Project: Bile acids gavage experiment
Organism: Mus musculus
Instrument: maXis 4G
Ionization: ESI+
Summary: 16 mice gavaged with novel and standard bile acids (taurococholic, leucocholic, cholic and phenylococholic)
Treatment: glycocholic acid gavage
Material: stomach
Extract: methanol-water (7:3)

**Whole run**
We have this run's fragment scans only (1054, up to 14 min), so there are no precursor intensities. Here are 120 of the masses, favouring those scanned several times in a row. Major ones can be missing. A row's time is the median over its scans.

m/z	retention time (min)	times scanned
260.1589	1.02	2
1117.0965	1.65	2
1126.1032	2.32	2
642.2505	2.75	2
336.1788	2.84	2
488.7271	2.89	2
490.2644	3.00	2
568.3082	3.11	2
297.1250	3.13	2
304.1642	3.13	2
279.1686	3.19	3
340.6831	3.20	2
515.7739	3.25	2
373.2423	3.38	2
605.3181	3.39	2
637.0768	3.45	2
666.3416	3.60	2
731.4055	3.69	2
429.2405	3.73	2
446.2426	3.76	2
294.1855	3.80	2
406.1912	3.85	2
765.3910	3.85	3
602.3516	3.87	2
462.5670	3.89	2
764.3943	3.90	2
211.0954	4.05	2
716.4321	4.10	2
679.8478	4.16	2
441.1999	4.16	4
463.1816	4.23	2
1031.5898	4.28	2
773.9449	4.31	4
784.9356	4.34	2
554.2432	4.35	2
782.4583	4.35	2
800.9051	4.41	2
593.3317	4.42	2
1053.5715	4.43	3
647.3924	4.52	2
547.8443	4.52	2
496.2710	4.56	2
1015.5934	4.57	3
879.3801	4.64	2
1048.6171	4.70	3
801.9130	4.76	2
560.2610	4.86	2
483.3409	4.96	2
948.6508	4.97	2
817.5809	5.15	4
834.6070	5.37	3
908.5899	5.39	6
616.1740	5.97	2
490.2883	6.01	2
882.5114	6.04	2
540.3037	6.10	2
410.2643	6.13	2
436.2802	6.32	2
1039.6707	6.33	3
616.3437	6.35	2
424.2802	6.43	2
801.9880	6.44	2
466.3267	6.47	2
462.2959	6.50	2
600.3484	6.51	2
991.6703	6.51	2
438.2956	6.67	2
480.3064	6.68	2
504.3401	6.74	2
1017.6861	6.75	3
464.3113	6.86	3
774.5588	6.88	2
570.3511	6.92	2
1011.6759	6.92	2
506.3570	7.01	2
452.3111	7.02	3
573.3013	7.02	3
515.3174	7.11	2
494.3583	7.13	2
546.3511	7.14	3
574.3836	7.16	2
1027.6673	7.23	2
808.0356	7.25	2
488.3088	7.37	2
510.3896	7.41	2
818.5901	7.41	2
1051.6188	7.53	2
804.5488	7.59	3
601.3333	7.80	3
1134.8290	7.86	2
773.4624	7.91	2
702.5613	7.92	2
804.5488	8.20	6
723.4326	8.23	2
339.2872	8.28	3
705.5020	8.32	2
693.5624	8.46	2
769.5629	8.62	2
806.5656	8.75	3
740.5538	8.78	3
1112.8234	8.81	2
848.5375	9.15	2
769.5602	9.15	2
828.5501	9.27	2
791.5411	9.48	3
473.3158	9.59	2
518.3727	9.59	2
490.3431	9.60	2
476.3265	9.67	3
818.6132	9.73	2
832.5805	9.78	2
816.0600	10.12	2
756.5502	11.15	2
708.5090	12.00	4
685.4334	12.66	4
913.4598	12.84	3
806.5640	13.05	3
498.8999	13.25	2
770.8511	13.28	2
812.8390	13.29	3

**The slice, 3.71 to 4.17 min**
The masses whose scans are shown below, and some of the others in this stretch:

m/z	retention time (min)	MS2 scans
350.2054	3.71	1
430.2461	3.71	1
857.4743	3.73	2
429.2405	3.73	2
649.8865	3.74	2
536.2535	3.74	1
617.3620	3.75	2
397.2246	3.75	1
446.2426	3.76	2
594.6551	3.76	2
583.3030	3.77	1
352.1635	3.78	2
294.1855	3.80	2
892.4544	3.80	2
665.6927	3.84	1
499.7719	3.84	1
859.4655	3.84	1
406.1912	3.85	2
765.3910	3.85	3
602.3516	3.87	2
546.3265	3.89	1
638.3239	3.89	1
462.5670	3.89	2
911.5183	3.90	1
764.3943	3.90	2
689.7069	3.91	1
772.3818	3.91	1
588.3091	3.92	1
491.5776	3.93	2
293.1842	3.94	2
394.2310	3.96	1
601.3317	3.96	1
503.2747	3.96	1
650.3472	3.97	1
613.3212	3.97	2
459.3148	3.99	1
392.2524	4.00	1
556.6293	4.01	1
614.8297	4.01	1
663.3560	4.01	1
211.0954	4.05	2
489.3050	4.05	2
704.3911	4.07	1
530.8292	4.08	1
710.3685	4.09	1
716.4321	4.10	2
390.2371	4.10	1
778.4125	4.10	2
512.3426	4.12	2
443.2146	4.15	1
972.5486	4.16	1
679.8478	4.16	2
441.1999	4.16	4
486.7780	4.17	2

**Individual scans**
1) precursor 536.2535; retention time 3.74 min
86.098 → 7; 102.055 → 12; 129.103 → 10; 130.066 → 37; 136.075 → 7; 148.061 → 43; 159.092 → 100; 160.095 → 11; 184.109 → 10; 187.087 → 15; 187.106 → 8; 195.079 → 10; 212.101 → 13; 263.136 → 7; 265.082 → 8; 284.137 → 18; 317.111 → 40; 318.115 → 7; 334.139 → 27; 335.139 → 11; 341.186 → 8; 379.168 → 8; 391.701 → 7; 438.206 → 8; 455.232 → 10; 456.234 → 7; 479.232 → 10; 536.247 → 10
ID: Fragments with one fitting formula: 130.066 C9H8N+, 102.055 C4H8NO2+. Often a marker: 130.066 (indole methylene); isomers are possible.

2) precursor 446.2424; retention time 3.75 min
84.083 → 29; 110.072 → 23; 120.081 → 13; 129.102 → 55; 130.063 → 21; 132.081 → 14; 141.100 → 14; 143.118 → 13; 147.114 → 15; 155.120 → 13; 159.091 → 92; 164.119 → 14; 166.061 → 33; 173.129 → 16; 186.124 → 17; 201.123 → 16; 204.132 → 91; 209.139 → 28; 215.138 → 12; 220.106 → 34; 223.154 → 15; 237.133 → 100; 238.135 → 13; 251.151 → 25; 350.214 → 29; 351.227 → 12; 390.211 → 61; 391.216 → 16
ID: Fragments with one fitting formula: 159.091 C10H11N2+, 143.118 C7H15N2O+, 132.081 C9H10N+, 120.081 C8H10N+. Often a marker: 159.091 (tryptophan immonium); isomers are possible.

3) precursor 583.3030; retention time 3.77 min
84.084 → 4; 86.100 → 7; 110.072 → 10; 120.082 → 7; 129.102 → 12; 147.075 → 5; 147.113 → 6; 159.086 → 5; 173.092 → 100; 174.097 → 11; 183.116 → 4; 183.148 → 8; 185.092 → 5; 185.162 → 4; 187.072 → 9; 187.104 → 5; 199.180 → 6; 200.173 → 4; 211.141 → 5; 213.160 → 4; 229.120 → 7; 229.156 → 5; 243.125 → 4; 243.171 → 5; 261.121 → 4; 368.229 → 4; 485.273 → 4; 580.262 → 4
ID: Fragments with one fitting formula: 173.092 C7H13N2O3+, 129.102 C6H13N2O+.

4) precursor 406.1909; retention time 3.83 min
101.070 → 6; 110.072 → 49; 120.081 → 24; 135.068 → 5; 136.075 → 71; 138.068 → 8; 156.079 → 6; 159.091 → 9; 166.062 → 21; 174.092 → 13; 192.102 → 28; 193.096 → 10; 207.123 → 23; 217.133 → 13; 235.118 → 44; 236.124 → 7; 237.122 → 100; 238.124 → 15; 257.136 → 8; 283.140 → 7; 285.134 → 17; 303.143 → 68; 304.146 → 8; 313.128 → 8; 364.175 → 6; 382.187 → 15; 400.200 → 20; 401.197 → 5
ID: Fragments with one fitting formula: 159.091 C10H11N2+, 120.081 C8H10N+. Often a marker: 120.081 (phenylalanine immonium); isomers are possible.

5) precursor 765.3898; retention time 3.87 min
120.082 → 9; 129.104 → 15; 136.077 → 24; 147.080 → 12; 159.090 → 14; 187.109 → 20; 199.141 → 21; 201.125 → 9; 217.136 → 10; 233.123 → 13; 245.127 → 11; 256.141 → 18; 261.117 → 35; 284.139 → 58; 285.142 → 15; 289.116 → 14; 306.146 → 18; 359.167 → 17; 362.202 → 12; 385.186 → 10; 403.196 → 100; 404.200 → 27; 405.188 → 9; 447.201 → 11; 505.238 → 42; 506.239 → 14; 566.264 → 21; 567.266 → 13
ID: Fragments with one fitting formula: 120.082 C8H10N+.

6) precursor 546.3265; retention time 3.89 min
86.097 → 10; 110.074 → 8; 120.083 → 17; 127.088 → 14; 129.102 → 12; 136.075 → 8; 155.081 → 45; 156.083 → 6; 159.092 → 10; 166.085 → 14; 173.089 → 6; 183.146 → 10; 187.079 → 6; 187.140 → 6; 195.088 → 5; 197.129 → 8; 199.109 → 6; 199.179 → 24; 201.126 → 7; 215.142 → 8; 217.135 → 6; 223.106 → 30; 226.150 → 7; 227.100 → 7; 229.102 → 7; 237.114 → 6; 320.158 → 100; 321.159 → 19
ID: Fragments with one fitting formula: 159.092 C10H11N2+, 127.088 C6H11N2O+, 86.097 C5H12N+.

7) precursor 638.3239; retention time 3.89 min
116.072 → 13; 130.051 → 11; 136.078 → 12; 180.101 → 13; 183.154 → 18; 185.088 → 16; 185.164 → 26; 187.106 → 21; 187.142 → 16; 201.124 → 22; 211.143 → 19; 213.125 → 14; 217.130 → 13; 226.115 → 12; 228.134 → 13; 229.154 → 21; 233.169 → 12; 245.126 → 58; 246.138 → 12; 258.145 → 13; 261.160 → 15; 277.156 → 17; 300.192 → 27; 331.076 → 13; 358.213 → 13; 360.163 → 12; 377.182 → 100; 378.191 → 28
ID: Fragments with one fitting formula: 130.051 C5H8NO3+.

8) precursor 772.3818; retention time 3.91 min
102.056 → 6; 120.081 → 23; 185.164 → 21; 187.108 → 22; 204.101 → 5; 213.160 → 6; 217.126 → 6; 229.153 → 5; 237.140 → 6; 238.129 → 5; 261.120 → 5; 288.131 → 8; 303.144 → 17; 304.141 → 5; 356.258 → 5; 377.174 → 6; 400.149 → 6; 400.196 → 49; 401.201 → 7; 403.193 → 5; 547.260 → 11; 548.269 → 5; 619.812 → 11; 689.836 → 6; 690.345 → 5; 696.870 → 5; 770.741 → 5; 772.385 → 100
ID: Fragments with one fitting formula: 120.081 C8H10N+. Often a marker: 120.081 (phenylalanine immonium); isomers are possible.

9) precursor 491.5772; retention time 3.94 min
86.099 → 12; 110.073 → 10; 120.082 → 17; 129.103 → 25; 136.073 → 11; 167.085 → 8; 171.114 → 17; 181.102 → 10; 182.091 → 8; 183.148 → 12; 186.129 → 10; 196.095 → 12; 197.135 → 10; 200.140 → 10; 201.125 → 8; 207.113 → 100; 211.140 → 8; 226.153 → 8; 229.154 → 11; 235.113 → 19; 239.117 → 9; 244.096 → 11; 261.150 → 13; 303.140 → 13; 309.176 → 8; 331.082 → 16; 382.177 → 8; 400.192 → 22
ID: Fragments with one fitting formula: 129.103 C6H13N2O+, 120.082 C8H10N+. Often a marker: 120.082 (phenylalanine immonium); isomers are possible.

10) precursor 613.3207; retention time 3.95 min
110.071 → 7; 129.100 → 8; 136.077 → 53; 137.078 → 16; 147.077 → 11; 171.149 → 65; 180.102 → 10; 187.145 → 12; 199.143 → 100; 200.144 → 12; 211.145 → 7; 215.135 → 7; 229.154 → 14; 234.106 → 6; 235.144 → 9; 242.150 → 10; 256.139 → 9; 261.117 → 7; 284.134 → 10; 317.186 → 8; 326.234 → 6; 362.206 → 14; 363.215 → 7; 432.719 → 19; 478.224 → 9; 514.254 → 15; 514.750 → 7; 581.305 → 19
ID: Fragments with one fitting formula: 136.077 C8H10NO+. Often a marker: 136.077 (tyrosine immonium); isomers are possible.

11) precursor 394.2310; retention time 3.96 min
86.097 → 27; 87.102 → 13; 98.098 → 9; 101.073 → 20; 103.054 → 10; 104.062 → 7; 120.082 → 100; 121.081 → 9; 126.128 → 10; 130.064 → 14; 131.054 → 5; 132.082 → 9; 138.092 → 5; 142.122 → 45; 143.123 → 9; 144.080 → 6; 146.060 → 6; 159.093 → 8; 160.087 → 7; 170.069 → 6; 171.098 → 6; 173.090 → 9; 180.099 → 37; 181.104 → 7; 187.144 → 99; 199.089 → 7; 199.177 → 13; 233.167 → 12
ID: Tentative composition C20H32N3O5+. Confidence 0.56.
Annotated peaks:
103.054 = C8H7+
120.082 = C8H10N+
126.128 = C8H16N+
132.082 = C9H10N+
138.092 = C8H12NO+
144.080 = C10H10N+
146.060 = C9H8NO+
159.093 = C10H11N2+
160.087 = C9H10N3+
187.144 = C9H19N2O2+

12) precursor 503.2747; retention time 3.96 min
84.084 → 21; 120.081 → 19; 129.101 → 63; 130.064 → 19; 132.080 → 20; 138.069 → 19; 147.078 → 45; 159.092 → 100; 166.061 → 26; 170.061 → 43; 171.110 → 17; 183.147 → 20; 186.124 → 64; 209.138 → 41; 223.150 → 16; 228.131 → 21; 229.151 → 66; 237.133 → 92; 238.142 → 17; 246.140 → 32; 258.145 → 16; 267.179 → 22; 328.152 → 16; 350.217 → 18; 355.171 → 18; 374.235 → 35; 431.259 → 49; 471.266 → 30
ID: Mass differences fit C5H7NO3 to 374.235. Fragments with one fitting formula: 159.092 C10H11N2+, 132.080 C9H10N+, 120.081 C8H10N+. Often a marker: 159.092 (tryptophan immonium), 120.081 (phenylalanine immonium); isomers are possible.

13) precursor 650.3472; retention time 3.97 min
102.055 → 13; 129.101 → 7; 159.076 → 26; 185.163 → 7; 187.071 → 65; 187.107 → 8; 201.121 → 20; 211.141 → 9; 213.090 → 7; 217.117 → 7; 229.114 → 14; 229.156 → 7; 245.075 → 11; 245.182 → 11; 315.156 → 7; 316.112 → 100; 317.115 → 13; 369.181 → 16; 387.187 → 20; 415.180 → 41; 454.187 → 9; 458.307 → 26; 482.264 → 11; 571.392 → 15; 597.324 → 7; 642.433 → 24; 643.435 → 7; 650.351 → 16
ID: Fragments with one fitting formula: 159.076 C6H11N2O3+, 102.055 C4H8NO2+.

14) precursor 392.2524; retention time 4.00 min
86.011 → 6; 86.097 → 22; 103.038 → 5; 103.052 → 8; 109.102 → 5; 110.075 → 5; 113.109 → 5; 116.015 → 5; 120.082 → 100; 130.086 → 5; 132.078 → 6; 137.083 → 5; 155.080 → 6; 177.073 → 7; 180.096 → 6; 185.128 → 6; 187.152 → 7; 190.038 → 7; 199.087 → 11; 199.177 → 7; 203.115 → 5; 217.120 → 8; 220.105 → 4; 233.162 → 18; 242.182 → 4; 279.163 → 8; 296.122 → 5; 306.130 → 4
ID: Ion C21H34N3O4+, likely [M+H]+ of C21H33N3O4; structure open.

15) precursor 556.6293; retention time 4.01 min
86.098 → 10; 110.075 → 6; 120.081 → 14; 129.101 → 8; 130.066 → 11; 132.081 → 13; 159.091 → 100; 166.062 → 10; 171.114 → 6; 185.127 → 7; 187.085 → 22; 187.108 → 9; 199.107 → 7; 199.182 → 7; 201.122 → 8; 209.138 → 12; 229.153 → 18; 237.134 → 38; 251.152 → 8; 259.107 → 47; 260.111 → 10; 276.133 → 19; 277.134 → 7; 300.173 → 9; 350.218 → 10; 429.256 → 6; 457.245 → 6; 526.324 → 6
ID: Fragments with one fitting formula: 159.091 C10H11N2+, 132.081 C9H10N+, 120.081 C8H10N+. Often a marker: 159.091 (tryptophan immonium); isomers are possible.

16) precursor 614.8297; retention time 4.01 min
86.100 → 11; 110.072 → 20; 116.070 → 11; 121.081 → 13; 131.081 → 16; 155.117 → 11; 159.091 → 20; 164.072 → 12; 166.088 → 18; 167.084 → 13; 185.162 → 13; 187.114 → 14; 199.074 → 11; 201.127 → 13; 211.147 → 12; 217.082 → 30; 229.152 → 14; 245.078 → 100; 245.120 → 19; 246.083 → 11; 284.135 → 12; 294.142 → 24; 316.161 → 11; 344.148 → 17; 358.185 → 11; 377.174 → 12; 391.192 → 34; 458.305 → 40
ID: Fragments with one fitting formula: 159.091 C10H11N2+, 131.081 C5H11N2O2+, 116.070 C5H10NO2+. Often a marker: 159.091 (tryptophan immonium); isomers are possible.

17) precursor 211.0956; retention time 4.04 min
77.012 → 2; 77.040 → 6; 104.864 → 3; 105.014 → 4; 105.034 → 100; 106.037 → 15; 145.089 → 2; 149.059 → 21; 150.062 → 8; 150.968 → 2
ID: [M+H]+ of C11H14O4, probably 2-(2-Hydroxyethoxy)ethyl benzoate, O=C(OCCOCCO)c1ccccc1. Confidence 0.71. Class: Benzene and substituted derivatives. A better scan would help confirm this.
Annotated peaks:
105.034 = C7H5O+ benzoyl
149.059 = C9H9O2+ (piece *CCOC(=O)c1ccccc1)
Ranked candidates for C11H14O4 [M+H]+:
2-(2-Hydroxyethoxy)ethyl benzoate, O=C(OCCOCCO)c1ccccc1 71%
something else 29%

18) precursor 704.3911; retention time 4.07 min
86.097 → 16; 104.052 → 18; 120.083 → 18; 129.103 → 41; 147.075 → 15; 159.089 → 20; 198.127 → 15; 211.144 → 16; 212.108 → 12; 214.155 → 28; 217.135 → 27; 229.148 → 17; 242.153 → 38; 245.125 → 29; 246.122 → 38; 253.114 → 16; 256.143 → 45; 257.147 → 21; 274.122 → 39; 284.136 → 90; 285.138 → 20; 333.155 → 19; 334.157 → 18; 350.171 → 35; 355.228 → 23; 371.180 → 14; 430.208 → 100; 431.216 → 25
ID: Fragments with one fitting formula: 129.103 C6H13N2O+, 86.097 C5H12N+. Often a marker: 86.097 (leucine or isoleucine immonium); isomers are possible.

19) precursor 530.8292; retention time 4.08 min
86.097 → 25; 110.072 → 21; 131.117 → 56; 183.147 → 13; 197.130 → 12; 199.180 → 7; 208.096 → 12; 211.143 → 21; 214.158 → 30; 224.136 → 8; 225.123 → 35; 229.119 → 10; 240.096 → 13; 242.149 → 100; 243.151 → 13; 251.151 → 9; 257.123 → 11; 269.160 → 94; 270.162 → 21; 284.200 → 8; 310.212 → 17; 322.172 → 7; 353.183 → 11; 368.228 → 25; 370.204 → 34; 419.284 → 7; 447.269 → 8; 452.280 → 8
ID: Fragments with one fitting formula: 86.097 C5H12N+. Often a marker: 86.097 (leucine or isoleucine immonium); isomers are possible.

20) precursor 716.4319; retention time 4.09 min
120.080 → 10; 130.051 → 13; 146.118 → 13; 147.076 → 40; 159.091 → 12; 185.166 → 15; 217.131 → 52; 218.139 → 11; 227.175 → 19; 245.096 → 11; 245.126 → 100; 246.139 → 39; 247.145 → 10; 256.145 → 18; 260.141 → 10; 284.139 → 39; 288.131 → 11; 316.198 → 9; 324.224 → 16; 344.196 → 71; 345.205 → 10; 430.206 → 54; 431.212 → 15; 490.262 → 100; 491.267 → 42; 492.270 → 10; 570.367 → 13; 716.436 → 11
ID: Ion C36H58N7O8+, likely [M+H]+ of C36H57N7O8; structure open. A better scan would help confirm this. Confidence 0.81.
Annotated peaks:
120.080 = C8H10N+
130.051 = C5H8NO3+
146.118 = C7H16NO2+
147.076 = C5H11N2O3+
218.139 = C10H20NO4+
227.175 = C12H23N2O2+
245.096 = C18H13O+
247.145 = C14H19N2O2+
256.145 = C15H18N3O+
260.141 = C16H20O3+•
284.139 = C16H18N3O2+
288.131 = C10H18N5O5+
316.198 = C13H26N5O4+
324.224 = C12H30N5O5+
344.196 = C19H26N3O3+
490.262 = C19H36N7O8+
570.367 = C31H48N5O5+
716.436 = C36H58N7O8+ precursor

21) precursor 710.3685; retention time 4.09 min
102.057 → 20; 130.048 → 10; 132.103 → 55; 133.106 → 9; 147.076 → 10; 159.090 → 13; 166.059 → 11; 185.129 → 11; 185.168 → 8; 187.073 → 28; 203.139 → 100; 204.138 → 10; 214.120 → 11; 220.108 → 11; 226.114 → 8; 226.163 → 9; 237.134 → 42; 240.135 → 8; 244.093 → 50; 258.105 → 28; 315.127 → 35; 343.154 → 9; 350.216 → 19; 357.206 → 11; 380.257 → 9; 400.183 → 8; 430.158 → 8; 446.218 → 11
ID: Fragments with one fitting formula: 147.076 C5H11N2O3+, 132.103 C6H14NO2+.

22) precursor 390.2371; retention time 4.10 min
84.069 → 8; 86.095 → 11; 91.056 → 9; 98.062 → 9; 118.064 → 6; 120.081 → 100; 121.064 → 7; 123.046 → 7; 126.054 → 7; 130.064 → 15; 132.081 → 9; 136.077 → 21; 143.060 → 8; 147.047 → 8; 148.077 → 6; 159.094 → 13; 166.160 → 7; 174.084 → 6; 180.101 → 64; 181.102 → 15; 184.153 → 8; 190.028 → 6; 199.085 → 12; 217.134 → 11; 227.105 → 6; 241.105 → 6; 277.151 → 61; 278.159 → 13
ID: Ion C21H32N3O4+, likely [M+H]+ of C21H31N3O4; structure open. Confidence 0.80.
Annotated peaks:
120.081 = C8H10N+
132.081 = C9H10N+
136.077 = C8H10NO+
143.060 = C9H7N2+
148.077 = C9H10NO+
180.101 = C10H14NO2+
217.134 = C13H17N2O+
Ranked candidates for C21H31N3O4 [M+H]+:
CCC(C)C(N)C(=O)N1CCCC1C(=O)NC(Cc1ccccc1)C(=O)OC (in silico) 4%
C=CCC(C(=O)NO)C(CC(C)C)C(=O)NC(Cc1ccccc1)C(=O)NC 3%
COC(=O)C(Cc1ccccc1)NC(=O)C1CCCN1C(=O)C(N)CC(C)C (in silico) 3%
something else 90%

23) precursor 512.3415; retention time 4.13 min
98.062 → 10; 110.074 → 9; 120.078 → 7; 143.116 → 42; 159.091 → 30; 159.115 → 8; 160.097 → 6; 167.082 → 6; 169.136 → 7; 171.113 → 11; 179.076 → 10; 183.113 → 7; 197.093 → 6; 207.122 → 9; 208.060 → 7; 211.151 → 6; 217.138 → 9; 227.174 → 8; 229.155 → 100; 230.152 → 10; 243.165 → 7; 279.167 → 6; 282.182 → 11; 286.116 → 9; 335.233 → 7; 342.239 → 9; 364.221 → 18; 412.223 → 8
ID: Ion C25H46N5O6+, likely [M+H]+ of C25H45N5O6; structure open. A better scan would help confirm this. Confidence 0.87.
Annotated peaks:
159.091 = C10H11N2+
167.082 = C8H11N2O2+
171.113 = C8H15N2O2+
183.113 = C9H15N2O2+
197.093 = C9H13N2O3+
207.122 = C9H19O5+
208.060 = C10H10NO4+
229.155 = C11H21N2O3+
279.167 = C10H23N4O5+
282.182 = C14H24N3O3+
286.116 = C10H16N5O5+
335.233 = C19H31N2O3+
342.239 = C17H32N3O4+
364.221 = C14H30N5O6+

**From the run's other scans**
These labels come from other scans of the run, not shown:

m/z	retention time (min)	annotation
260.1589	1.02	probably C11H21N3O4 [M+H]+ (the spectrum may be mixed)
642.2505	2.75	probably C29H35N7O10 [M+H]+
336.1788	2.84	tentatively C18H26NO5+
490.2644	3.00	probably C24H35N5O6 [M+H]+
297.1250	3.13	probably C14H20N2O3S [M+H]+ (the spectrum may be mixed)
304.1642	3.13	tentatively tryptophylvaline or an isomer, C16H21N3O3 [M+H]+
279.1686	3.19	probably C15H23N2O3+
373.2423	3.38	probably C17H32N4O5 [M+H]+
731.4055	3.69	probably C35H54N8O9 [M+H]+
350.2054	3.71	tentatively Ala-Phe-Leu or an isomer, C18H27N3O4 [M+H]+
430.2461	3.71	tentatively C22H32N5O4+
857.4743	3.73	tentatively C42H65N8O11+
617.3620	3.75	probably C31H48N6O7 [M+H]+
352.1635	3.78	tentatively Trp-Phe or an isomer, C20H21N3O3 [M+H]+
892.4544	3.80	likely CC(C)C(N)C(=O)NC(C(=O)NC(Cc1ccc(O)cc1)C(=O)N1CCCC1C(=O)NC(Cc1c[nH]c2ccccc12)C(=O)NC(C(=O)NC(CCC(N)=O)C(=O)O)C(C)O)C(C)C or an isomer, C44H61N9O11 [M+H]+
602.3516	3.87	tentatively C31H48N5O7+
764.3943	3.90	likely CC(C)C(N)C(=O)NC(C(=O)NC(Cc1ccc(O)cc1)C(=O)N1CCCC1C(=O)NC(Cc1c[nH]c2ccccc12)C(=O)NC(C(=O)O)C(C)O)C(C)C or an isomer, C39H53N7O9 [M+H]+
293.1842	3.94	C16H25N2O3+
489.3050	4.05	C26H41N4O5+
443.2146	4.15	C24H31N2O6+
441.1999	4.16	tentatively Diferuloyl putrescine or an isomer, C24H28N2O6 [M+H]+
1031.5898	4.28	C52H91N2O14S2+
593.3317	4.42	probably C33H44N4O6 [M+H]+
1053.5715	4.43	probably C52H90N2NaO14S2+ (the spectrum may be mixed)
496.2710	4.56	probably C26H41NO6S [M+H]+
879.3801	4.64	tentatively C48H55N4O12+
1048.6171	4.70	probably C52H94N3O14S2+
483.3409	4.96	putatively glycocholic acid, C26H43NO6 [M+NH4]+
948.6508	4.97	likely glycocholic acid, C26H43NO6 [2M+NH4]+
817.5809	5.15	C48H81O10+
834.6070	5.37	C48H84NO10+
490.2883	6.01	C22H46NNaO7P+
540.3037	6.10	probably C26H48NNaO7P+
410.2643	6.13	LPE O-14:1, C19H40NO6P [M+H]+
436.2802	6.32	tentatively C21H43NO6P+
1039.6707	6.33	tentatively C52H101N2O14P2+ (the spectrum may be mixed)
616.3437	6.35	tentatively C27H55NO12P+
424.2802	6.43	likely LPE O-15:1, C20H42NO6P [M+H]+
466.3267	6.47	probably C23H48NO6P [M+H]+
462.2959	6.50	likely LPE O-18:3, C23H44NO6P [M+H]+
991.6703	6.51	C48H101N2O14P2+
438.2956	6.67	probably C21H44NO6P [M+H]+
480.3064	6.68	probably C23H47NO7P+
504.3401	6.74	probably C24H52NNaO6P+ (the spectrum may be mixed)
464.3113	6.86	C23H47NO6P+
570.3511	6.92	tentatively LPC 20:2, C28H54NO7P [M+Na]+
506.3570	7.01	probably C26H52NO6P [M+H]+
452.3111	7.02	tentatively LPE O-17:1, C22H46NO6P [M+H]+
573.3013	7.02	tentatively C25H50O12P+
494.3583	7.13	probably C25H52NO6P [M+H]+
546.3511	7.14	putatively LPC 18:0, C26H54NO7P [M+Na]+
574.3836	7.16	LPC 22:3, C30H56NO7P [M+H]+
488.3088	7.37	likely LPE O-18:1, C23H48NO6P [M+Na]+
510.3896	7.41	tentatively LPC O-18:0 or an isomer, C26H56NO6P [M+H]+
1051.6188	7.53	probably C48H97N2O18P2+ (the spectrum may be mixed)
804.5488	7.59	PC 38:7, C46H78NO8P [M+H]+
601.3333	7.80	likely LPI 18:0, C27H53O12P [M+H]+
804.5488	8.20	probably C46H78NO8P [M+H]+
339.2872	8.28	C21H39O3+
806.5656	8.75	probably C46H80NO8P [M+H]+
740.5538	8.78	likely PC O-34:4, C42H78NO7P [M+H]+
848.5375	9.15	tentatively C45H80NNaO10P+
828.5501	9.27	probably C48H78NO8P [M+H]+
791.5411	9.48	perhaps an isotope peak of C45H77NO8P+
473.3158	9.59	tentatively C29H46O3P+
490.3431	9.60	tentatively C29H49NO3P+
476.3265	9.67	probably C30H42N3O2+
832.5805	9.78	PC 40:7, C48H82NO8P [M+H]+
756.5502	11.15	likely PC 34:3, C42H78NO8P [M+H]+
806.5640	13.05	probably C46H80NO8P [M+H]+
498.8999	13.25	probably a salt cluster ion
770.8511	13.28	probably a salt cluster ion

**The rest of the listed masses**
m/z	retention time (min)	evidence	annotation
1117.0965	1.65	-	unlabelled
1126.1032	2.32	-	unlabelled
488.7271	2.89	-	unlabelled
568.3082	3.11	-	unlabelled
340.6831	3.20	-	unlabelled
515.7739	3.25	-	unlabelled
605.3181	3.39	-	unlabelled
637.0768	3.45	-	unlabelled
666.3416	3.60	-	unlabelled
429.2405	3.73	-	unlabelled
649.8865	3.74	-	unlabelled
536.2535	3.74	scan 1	unlabelled
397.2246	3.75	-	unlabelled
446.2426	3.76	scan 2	unlabelled
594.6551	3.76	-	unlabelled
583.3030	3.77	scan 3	unlabelled
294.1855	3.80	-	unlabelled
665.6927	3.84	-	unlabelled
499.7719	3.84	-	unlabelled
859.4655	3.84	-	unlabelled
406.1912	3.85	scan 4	unlabelled
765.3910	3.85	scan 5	unlabelled
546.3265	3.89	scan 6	unlabelled
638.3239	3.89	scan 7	unlabelled
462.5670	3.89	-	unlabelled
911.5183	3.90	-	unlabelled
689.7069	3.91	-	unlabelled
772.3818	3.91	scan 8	unlabelled
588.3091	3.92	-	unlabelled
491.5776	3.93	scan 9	unlabelled
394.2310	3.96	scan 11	tentatively C20H32N3O5+
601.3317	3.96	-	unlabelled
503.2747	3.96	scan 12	unlabelled
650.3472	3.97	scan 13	unlabelled
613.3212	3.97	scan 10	unlabelled
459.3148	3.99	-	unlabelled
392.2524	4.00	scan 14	probably C21H33N3O4 [M+H]+
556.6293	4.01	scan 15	unlabelled
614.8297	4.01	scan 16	unlabelled
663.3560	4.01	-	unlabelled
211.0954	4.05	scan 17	likely 2-(2-Hydroxyethoxy)ethyl benzoate, C11H14O4 [M+H]+, usually a lab contaminant
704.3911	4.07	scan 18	unlabelled
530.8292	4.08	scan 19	unlabelled
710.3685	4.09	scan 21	unlabelled
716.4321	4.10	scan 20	probably C36H57N7O8 [M+H]+
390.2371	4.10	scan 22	probably C21H31N3O4 [M+H]+
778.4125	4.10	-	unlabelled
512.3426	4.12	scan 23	probably C25H45N5O6 [M+H]+
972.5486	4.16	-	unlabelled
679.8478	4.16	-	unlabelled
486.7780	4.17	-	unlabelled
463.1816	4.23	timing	probably [M+Na]+ of the molecule that gives 441.1999 (tentatively Diferuloyl putrescine or an isomer)
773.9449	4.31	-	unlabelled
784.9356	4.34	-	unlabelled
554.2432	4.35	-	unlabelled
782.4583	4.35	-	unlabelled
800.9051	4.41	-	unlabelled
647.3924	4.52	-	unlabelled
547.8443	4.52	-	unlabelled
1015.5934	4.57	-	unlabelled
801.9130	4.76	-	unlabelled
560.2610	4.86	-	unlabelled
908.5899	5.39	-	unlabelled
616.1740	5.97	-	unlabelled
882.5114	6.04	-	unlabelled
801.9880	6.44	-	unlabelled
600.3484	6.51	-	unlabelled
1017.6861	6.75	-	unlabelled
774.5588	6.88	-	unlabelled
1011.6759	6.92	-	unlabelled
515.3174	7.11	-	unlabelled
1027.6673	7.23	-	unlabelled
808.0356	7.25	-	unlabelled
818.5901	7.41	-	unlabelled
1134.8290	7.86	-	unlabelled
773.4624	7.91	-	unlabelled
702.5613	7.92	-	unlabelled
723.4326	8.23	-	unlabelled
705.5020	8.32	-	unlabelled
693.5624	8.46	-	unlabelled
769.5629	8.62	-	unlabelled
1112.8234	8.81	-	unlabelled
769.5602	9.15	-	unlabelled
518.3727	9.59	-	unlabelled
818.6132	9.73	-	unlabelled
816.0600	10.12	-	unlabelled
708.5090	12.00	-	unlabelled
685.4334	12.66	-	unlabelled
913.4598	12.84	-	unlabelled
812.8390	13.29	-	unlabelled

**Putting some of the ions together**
- At 4.16 min, 2 masses probably come from one molecule, tentatively Diferuloyl putrescine or an isomer (C24H28N2O6): 441.1999 [M+H]+ and 463.1816 [M+Na]+.